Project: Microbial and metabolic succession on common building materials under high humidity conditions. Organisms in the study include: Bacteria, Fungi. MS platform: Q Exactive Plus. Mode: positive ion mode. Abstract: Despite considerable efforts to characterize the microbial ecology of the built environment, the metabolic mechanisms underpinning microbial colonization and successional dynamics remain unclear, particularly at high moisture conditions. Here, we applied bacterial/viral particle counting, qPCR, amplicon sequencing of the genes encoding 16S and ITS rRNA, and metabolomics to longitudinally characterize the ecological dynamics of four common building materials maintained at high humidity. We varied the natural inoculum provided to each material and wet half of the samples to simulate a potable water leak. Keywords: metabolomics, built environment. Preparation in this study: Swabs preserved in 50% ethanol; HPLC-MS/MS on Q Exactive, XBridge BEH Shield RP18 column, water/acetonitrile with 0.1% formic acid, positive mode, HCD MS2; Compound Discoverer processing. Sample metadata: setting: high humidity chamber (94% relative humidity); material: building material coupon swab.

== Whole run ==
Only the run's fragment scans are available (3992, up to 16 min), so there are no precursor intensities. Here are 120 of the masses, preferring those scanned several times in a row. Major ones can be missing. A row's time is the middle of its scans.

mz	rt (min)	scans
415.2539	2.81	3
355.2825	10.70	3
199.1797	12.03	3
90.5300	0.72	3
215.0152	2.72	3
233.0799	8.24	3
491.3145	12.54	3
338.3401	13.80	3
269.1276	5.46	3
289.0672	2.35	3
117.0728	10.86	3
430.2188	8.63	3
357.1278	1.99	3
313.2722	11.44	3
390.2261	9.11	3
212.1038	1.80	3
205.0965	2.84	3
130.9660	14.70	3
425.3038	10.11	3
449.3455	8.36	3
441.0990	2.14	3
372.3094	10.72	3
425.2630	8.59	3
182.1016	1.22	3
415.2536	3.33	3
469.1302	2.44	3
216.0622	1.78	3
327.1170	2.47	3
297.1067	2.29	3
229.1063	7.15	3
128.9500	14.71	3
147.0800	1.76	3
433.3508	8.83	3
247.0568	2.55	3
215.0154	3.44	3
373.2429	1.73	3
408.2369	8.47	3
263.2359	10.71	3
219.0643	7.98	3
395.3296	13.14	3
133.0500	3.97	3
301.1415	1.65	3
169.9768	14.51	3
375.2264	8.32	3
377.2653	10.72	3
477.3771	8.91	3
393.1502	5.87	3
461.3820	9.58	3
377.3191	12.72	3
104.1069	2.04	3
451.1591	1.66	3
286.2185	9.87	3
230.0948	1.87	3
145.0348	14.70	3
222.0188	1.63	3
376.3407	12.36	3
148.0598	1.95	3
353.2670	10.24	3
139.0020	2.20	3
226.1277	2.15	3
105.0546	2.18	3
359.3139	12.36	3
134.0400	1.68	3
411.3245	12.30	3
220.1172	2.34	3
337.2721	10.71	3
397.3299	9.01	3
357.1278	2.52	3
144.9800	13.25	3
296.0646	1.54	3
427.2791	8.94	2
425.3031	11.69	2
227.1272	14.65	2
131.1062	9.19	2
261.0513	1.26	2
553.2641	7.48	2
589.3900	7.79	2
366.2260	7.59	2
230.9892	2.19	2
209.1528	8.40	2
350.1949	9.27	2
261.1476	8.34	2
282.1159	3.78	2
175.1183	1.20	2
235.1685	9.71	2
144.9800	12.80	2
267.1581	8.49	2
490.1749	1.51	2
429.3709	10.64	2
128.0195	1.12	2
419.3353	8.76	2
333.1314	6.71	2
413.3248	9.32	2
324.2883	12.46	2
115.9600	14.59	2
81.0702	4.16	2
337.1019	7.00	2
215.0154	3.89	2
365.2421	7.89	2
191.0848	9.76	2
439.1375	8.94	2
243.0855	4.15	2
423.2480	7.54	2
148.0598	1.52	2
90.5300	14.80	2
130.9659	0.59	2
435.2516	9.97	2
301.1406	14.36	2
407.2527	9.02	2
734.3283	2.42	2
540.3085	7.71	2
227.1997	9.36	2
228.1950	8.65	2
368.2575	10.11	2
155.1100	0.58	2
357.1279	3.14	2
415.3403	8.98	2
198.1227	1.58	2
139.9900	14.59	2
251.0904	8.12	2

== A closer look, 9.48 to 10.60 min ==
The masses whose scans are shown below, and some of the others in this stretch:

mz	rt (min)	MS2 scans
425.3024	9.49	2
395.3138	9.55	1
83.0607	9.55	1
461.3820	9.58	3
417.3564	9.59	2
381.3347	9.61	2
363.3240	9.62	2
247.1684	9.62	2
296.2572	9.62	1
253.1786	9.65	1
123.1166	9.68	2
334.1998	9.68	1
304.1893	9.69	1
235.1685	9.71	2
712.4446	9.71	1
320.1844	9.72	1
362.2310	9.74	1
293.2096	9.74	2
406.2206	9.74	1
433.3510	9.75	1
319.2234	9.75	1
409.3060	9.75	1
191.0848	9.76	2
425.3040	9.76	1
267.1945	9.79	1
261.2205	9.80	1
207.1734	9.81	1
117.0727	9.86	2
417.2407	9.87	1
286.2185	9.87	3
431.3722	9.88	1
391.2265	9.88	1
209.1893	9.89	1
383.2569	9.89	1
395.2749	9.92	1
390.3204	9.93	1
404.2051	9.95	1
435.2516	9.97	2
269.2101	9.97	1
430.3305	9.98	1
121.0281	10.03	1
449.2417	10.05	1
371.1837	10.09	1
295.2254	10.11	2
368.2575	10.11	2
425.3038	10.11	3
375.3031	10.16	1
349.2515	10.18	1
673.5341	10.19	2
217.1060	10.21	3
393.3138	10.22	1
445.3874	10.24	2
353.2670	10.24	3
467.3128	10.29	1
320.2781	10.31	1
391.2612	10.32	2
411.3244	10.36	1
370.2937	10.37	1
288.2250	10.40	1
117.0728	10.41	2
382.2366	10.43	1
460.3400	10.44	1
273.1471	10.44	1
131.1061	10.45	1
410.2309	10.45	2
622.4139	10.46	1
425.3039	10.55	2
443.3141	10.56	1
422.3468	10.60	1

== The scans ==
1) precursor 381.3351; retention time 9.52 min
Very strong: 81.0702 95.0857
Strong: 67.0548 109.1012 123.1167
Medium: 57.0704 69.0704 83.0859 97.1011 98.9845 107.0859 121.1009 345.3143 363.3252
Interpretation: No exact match. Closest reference: FA 18:1;O2 ([M+H-H2O]+ 297.2424), shifted by +84.0939 (+C6H12). Ion formula C24H45O3+. Reads as C6H12 more (longer chain). The formula is firmer than the structure.
Fragment ions:
- 57.0704: C4H9+
- 67.0548: C5H7+
- 69.0704: C5H9+
- 81.0702: C6H9+
- 83.0859: C6H11+
- 95.0857: C7H11+
- 97.1011: C7H13+
- 107.0859: C8H11+
- 109.1012: C8H13+
- 121.1009: C9H13+
- 123.1167: C9H15+
- 345.3143: C24H41O+ (2 H2O lost)
- 363.3252: C24H43O2+ (H2O lost)

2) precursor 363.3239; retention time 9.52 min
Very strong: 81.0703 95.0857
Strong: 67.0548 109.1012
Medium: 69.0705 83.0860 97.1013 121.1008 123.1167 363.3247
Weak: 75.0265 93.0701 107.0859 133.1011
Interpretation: The ion is C24H43O2+. Likely class: Fatty Acyls.
Fragment ions:
- 67.0548: C5H7+
- 69.0705: C5H9+
- 81.0703: C6H9+
- 83.0860: C6H11+
- 93.0701: C7H9+
- 95.0857: C7H11+
- 97.1013: C7H13+
- 107.0859: C8H11+
- 109.1012: C8H13+
- 121.1008: C9H13+
- 123.1167: C9H15+
- 133.1011: C10H13+
- 363.3247: C24H43O2+ (precursor)

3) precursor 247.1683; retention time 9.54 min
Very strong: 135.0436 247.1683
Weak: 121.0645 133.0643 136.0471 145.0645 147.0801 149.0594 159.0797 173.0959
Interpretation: The ion is C16H23O2+.
Fragment ions:
- 121.0645: C8H9O+
- 135.0436: C8H7O2+
- 145.0645: C10H9O+
- 159.0797: C11H11O+ (C5H12O lost)
- 247.1683: C16H23O2+ (precursor)

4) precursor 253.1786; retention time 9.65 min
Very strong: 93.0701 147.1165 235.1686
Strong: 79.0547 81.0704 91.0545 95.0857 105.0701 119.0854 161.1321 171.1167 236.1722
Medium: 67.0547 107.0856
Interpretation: The ion is C15H25O3+.
Fragment ions:
- 67.0547: C5H7+
- 79.0547: C6H7+
- 81.0704: C6H9+
- 91.0545: C7H7+
- 93.0701: C7H9+
- 95.0857: C7H11+
- 105.0701: C8H9+
- 107.0856: C8H11+
- 119.0854: C9H11+
- 147.1165: C11H15+
- 161.1321: C12H17+ (C3H8O3 lost)
- 171.1167: C13H15+
- 235.1686: C15H23O2+ (H2O lost)

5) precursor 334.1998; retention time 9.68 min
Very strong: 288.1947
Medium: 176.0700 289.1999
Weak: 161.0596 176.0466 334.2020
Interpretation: C19H28NO4+; most likely C19H27NO4 as [M+H]+. No structure assigned.
Fragment ions:
- 176.0700: C10H10NO2+
- 288.1947: C18H26NO2+ (CH2O2 lost)
- 334.2020: C19H28NO4+ (precursor)

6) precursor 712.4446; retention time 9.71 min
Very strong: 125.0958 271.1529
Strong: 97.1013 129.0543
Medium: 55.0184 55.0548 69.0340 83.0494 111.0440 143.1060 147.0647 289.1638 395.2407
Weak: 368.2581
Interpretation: C34H66NO14+; most likely C34H62O14 as [M+NH4]+. No structure assigned.
Fragment ions:
- 55.0184: C3H3O+
- 55.0548: C4H7+
- 69.0340: C4H5O+
- 83.0494: C5H7O+
- 97.1013: C7H13+
- 111.0440: C6H7O2+
- 125.0958: C8H13O+
- 129.0543: C6H9O3+
- 143.1060: C8H15O2+
- 147.0647: C6H11O4+
- 271.1529: C14H23O5+
- 289.1638: C14H25O6+
- 368.2581: C24H34NO2+

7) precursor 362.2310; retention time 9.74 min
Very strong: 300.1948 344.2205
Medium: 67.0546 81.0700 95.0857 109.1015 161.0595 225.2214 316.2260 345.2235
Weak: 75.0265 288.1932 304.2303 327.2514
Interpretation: The ion is C21H32NO4+.
Fragment ions:
- 67.0546: C5H7+
- 81.0700: C6H9+
- 95.0857: C7H11+
- 109.1015: C8H13+
- 161.0595: C10H9O2+
- 225.2214: C15H29O+
- 300.1948: C19H26NO2+ (C2H6O2 lost)
- 316.2260: C20H30NO2+ (CH2O2 lost)
- 344.2205: C21H30NO3+ (H2O lost)

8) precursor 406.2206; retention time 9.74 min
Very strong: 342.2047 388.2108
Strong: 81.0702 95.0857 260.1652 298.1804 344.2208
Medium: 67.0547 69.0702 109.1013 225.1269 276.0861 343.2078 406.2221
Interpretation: C22H32NO6+; most likely C22H31NO6 as [M+H]+. No structure assigned.
Fragment ions:
- 67.0547: C5H7+
- 69.0702: C5H9+
- 81.0702: C6H9+
- 95.0857: C7H11+
- 109.1013: C8H13+
- 225.1269: C16H17O+
- 260.1652: C16H22NO2+
- 276.0861: C14H14NO5+
- 298.1804: C19H24NO2+
- 342.2047: C21H28NO3+ (CH2O2 + H2O lost)
- 344.2208: C21H30NO3+ (CH2O3 lost)
- 388.2108: C22H30NO5+ (H2O lost)
- 406.2221: C22H32NO6+ (precursor)

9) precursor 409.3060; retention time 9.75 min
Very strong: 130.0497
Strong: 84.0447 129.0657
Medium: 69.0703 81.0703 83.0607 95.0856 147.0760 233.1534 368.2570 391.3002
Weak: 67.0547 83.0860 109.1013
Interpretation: Tentatively the lipid FA 18:2 amide of glutamine (C23H40N2O4, [M+H]+).
Fragment ions:
- 67.0547: C5H7+
- 69.0703: C5H9+
- 81.0703: C6H9+
- 83.0607: C4H7N2+
- 83.0860: C6H11+
- 84.0447: C4H6NO+
- 95.0856: C7H11+
- 109.1013: C8H13+
- 129.0657: C5H9N2O2+
- 130.0497: C5H8NO3+
- 147.0760: C5H11N2O3+
- 233.1534: C15H21O2+

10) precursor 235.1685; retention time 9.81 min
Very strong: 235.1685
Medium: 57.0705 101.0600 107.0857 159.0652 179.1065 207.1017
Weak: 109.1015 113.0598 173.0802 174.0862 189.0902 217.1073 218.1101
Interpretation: C15H23O2+; most likely C15H22O2 as [M+H]+. No structure assigned. Likely class: Benzene and substituted derivatives.
Ranked candidates for C15H22O2 [M+H]+:
- 3,5-Ditert-butyl-4-hydroxybenzaldehyde, CC(C)(C)c1cc(C=O)cc(C(C)(C)C)c1O, p=0.30
- 3,5-Di-tert-butylsalicylaldehyde, CC(C)(C)c1cc(C=O)c(O)c(C(C)(C)C)c1, p=0.07
- none of these, p=0.63
Fragment ions:
- 57.0705: C4H9+
- 101.0600: C5H9O2+
- 107.0857: C8H11+
- 109.1015: C8H13+
- 113.0598: C6H9O2+
- 179.1065: C11H15O2+ (C4H8 lost)
- 235.1685: C15H23O2+ (precursor)

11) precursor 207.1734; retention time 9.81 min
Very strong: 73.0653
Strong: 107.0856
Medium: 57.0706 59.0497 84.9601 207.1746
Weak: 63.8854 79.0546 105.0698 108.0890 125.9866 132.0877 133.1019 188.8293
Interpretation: The ion is C14H23O+.
Fragment ions:
- 57.0706: C4H9+
- 59.0497: C3H7O+
- 73.0653: C4H9O+
- 79.0546: C6H7+
- 105.0698: C8H9+
- 107.0856: C8H11+
- 207.1746: C14H23O+ (precursor)

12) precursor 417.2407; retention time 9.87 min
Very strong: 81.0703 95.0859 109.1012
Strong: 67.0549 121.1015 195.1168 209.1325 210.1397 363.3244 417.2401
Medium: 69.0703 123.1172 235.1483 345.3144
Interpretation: The ion is C28H33O3+. This ion alone may not settle the call.
Fragment ions:
- 67.0549: C5H7+
- 69.0703: C5H9+
- 81.0703: C6H9+
- 95.0859: C7H11+
- 109.1012: C8H13+
- 121.1015: C9H13+
- 123.1172: C9H15+
- 195.1168: C15H15+
- 209.1325: C16H17+
- 210.1397: C16H18+•
- 235.1483: C18H19+
- 417.2401: C28H33O3+ (precursor)

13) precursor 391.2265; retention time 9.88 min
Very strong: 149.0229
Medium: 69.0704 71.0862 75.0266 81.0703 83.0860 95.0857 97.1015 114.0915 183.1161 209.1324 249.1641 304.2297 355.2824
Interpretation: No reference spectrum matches. Formula: undetermined. Low-mass fragments fit 114.0915 C6H12NO+, 97.1015 C7H13+, 95.0857 C7H11+, 83.0860 C6H11+, 81.0703 C6H9+, 71.0862 C5H11+, 69.0704 C5H9+.

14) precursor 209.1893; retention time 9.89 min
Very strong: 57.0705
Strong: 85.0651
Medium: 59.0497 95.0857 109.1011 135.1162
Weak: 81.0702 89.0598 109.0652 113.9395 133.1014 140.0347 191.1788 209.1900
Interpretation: The ion is C14H25O+.
Fragment ions:
- 57.0705: C4H9+
- 59.0497: C3H7O+
- 81.0702: C6H9+
- 85.0651: C5H9O+
- 95.0857: C7H11+
- 109.0652: C7H9O+
- 109.1011: C8H13+
- 135.1162: C10H15+ (C4H10O lost)
- 191.1788: C14H23+ (H2O lost)
- 209.1900: C14H25O+ (precursor)

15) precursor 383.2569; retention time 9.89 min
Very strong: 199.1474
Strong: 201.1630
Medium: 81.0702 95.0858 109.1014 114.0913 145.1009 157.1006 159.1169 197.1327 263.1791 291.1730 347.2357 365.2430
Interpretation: The ion is C25H35O3+.
Fragment ions:
- 81.0702: C6H9+
- 95.0858: C7H11+
- 109.1014: C8H13+
- 145.1009: C11H13+
- 157.1006: C12H13+
- 159.1169: C12H15+
- 197.1327: C15H17+
- 199.1474: C15H19+
- 201.1630: C15H21+
- 263.1791: C20H23+
- 347.2357: C25H31O+ (2 H2O lost)

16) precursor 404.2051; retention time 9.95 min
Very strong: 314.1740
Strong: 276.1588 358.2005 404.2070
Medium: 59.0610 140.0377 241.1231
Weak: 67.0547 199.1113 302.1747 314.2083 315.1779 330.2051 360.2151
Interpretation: C22H30NO6+; most likely C22H29NO6 as [M+H]+. No structure assigned.
Fragment ions:
- 67.0547: C5H7+
- 199.1113: C14H15O+
- 241.1231: C16H17O2+
- 276.1588: C16H22NO3+
- 302.1747: C18H24NO3+
- 314.1740: C19H24NO3+ (C3H6O3 lost)
- 330.2051: C20H28NO3+ (C2H2O3 lost)
- 358.2005: C21H28NO4+ (CH2O2 lost)
- 360.2151: C21H30NO4+ (CO2 lost)
- 404.2070: C22H30NO6+ (precursor)

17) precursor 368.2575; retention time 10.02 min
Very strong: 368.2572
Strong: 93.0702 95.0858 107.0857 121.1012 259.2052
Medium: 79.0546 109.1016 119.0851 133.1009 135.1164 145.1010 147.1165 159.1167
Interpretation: Best ion formula, uncertain: C24H34NO2+.
Fragment ions:
- 79.0546: C6H7+
- 93.0702: C7H9+
- 95.0858: C7H11+
- 107.0857: C8H11+
- 109.1016: C8H13+
- 119.0851: C9H11+
- 121.1012: C9H13+
- 133.1009: C10H13+
- 135.1164: C10H15+
- 145.1010: C11H13+
- 147.1165: C11H15+
- 159.1167: C12H15+
- 259.2052: C18H27O+
- 368.2572: C24H34NO2+ (precursor)

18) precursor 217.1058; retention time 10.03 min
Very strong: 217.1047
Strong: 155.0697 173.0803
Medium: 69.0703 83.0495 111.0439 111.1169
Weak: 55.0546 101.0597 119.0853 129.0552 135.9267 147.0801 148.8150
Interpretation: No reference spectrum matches. Candidate ion formulas, none certain: C10H17O5+ 0.89. Top candidate: [M+H]+ of C10H16O5. Assuming C10H17O5+: fragments: 173.0803 C8H13O4+, 155.0697 C8H11O3+, 129.0552 C6H9O3+, 119.0853 C9H11+, 111.1169 C8H15+, 111.0439 C6H7O2+, 101.0597 C5H9O2+, 83.0495 C5H7O+, 69.0703 C5H9+, 55.0546 C4H7+.

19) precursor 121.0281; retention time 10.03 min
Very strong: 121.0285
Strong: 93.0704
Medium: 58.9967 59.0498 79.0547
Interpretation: The ion is C7H5O2+. Possibly formed in the source.

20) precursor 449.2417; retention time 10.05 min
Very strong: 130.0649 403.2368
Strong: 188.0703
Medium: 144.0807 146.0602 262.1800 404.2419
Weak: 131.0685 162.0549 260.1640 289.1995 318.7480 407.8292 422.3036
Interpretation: C27H33N2O4+; most likely C27H32N2O4 as [M+H]+. No structure assigned.
Fragment ions:
- 130.0649: C9H8N+
- 144.0807: C10H10N+
- 146.0602: C9H8NO+
- 188.0703: C11H10NO2+
- 260.1640: C16H22NO2+
- 262.1800: C16H24NO2+
- 403.2368: C26H31N2O2+ (CH2O2 lost)

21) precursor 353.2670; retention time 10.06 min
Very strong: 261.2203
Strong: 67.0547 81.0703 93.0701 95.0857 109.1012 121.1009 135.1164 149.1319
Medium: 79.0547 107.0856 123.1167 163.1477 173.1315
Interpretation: Lipid MG 18:3 (C21H36O4, [M+H]+); chains and positions are not fixed.
Fragment ions:
- 67.0547: C5H7+
- 79.0547: C6H7+
- 81.0703: C6H9+
- 93.0701: C7H9+
- 95.0857: C7H11+
- 107.0856: C8H11+
- 109.1012: C8H13+
- 121.1009: C9H13+
- 123.1167: C9H15+
- 135.1164: C10H15+
- 149.1319: C11H17+
- 163.1477: C12H19+
- 173.1315: C13H17+
- 261.2203: C18H29O+ (C3H8O3 lost)

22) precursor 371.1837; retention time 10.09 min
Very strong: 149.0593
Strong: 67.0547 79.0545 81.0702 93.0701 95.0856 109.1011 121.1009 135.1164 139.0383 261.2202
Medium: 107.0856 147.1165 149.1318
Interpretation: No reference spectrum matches. Candidate ion formulas, none certain: C22H27O5+ 0.90. Assuming C22H27O5+: fragment formulas: 149.1318 C11H17+, 149.0593 C9H9O2+, 147.1165 C11H15+, 139.0383 C7H7O3+, 135.1164 C10H15+, 121.1009 C9H13+, 109.1011 C8H13+, 107.0856 C8H11+, 95.0856 C7H11+, 93.0701 C7H9+, 81.0702 C6H9+, 79.0545 C6H7+, 67.0547 C5H7+.

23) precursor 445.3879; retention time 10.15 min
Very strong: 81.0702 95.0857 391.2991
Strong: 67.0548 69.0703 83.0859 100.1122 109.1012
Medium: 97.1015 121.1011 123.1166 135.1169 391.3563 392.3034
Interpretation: C26H53O5+; most likely C26H52O5 as [M+H]+. No structure assigned.
Fragment ions:
- 67.0548: C5H7+
- 69.0703: C5H9+
- 81.0702: C6H9+
- 83.0859: C6H11+
- 95.0857: C7H11+
- 97.1015: C7H13+
- 109.1012: C8H13+
- 121.1011: C9H13+
- 123.1166: C9H15+
- 135.1169: C10H15+
- 391.3563: C26H47O2+ (3 H2O lost)

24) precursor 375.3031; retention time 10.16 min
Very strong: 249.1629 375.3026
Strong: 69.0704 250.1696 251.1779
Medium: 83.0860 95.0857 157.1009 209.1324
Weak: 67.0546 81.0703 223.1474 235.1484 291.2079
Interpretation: The ion is C28H39+.
Fragment ions:
- 67.0546: C5H7+
- 69.0704: C5H9+
- 81.0703: C6H9+
- 83.0860: C6H11+
- 95.0857: C7H11+
- 157.1009: C12H13+
- 209.1324: C16H17+
- 223.1474: C17H19+
- 235.1484: C18H19+
- 249.1629: C19H21+
- 375.3026: C28H39+ (precursor)

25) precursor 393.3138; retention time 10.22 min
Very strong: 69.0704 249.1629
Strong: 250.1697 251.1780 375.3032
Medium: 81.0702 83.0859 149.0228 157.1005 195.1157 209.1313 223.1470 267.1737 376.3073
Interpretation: The ion is C28H41O+.
Fragment ions:
- 69.0704: C5H9+
- 81.0702: C6H9+
- 83.0859: C6H11+
- 157.1005: C12H13+
- 209.1313: C16H17+
- 223.1470: C17H19+
- 249.1629: C19H21+
- 267.1737: C19H23O+
- 375.3032: C28H39+ (H2O lost)

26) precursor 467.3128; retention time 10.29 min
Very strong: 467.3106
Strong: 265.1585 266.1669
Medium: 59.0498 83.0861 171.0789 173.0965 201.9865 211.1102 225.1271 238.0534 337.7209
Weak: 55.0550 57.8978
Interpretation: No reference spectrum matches. Formula: undetermined. Low-mass fragments fit 83.0861 C6H11+, 59.0498 C3H7O+.

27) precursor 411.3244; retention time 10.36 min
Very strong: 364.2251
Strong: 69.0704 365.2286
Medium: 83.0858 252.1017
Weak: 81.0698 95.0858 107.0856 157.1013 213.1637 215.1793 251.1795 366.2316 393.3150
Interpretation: Best ion formula, uncertain: C28H43O2+. Much of the strong signal is not assigned to this ion.

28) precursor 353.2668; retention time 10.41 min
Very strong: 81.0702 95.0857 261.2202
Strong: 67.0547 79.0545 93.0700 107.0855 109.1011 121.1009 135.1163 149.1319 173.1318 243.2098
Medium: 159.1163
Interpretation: Lipid MG 18:3 (C21H36O4, [M+H]+); chains and positions are not fixed.
Fragment ions:
- 67.0547: C5H7+
- 79.0545: C6H7+
- 81.0702: C6H9+
- 93.0700: C7H9+
- 95.0857: C7H11+
- 107.0855: C8H11+
- 109.1011: C8H13+
- 121.1009: C9H13+
- 135.1163: C10H15+
- 149.1319: C11H17+
- 159.1163: C12H15+
- 173.1318: C13H17+
- 243.2098: C18H27+
- 261.2202: C18H29O+ (C3H8O3 lost)

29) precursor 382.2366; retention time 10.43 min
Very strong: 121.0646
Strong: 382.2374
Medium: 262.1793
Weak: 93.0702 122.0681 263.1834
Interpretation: The ion is C24H32NO3+.
Fragment ions:
- 121.0646: C8H9O+
- 262.1793: C16H24NO2+
- 382.2374: C24H32NO3+ (precursor)

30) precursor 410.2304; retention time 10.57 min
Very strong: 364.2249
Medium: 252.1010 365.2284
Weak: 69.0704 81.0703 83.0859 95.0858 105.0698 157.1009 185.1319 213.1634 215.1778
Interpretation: The ion is C25H32NO4+.

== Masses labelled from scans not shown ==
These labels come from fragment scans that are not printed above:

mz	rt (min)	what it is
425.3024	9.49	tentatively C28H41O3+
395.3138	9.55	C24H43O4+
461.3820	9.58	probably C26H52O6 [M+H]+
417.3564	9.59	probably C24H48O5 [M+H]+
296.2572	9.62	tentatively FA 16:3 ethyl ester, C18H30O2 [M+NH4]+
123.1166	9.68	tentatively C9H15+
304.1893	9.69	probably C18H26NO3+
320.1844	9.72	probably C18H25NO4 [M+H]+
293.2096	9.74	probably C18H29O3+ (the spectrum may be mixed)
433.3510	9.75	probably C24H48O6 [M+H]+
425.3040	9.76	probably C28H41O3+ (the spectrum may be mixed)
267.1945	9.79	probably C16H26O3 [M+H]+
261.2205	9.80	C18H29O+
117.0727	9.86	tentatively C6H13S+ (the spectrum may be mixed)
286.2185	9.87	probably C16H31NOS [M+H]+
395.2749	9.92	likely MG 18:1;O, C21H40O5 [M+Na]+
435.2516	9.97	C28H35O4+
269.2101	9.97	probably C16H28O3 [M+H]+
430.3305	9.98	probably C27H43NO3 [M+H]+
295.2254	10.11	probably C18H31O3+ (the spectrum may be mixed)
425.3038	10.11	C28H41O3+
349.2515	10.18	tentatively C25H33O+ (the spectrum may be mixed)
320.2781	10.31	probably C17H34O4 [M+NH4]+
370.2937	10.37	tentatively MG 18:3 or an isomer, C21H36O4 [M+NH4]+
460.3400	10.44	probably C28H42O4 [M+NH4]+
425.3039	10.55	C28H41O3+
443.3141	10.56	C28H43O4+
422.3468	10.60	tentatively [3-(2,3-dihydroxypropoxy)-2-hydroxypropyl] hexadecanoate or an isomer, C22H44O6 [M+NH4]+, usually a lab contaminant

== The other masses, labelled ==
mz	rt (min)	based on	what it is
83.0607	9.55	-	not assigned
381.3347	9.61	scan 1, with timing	probably [M+H-2H2O]+ of the molecule that gives 417.3564 (C24H48O5)
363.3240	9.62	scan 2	C24H43O2+
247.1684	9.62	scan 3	C16H23O2+
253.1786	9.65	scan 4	C15H25O3+
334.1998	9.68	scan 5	probably C19H27NO4 [M+H]+
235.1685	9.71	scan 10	probably C15H22O2 [M+H]+
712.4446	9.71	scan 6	probably C34H62O14 [M+NH4]+
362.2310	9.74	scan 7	C21H32NO4+
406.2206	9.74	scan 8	probably C22H31NO6 [M+H]+
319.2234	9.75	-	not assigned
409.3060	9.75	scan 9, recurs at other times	tentatively FA 18:2 amide of glutamine, C23H40N2O4 [M+H]+ (perhaps background, or a peak's tail)
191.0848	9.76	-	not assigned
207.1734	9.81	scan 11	C14H23O+
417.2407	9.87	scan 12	probably C28H33O3+
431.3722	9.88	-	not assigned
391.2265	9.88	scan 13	not assigned
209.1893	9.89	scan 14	C14H25O+
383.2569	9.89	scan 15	C25H35O3+
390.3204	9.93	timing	probably [M+NH4]+ of the molecule that gives 395.2749 (likely MG 18:1;O)
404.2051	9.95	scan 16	probably C22H29NO6 [M+H]+
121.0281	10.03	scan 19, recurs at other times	probably C7H5O2+ (perhaps background, or a peak's tail)
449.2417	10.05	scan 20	probably C27H32N2O4 [M+H]+
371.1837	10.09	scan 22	not assigned
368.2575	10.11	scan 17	tentatively C24H34NO2+
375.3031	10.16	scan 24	C28H39+
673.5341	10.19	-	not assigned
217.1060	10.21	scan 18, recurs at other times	not assigned (perhaps background, or a peak's tail)
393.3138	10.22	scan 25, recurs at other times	C28H41O+ (perhaps background, or a peak's tail)
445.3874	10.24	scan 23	probably C26H52O5 [M+H]+
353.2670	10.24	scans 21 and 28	MG 18:3, C21H36O4 [M+H]+
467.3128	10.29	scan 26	not assigned
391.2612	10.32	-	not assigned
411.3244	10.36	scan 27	tentatively C28H43O2+ (the spectrum may be mixed)
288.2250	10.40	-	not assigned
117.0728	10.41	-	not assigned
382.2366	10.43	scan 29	C24H32NO3+
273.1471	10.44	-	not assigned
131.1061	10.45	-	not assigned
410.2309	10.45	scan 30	probably C25H32NO4+
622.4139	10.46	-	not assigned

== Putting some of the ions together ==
- At 9.59 min, 2 masses probably come from one molecule, C24H48O5: 417.3564 [M+H]+ and 381.3347 [M+H-2H2O]+.
- At 9.92 min, 2 masses probably come from one molecule, likely MG 18:1;O (C21H40O5): 395.2749 [M+Na]+ and 390.3204 [M+NH4]+.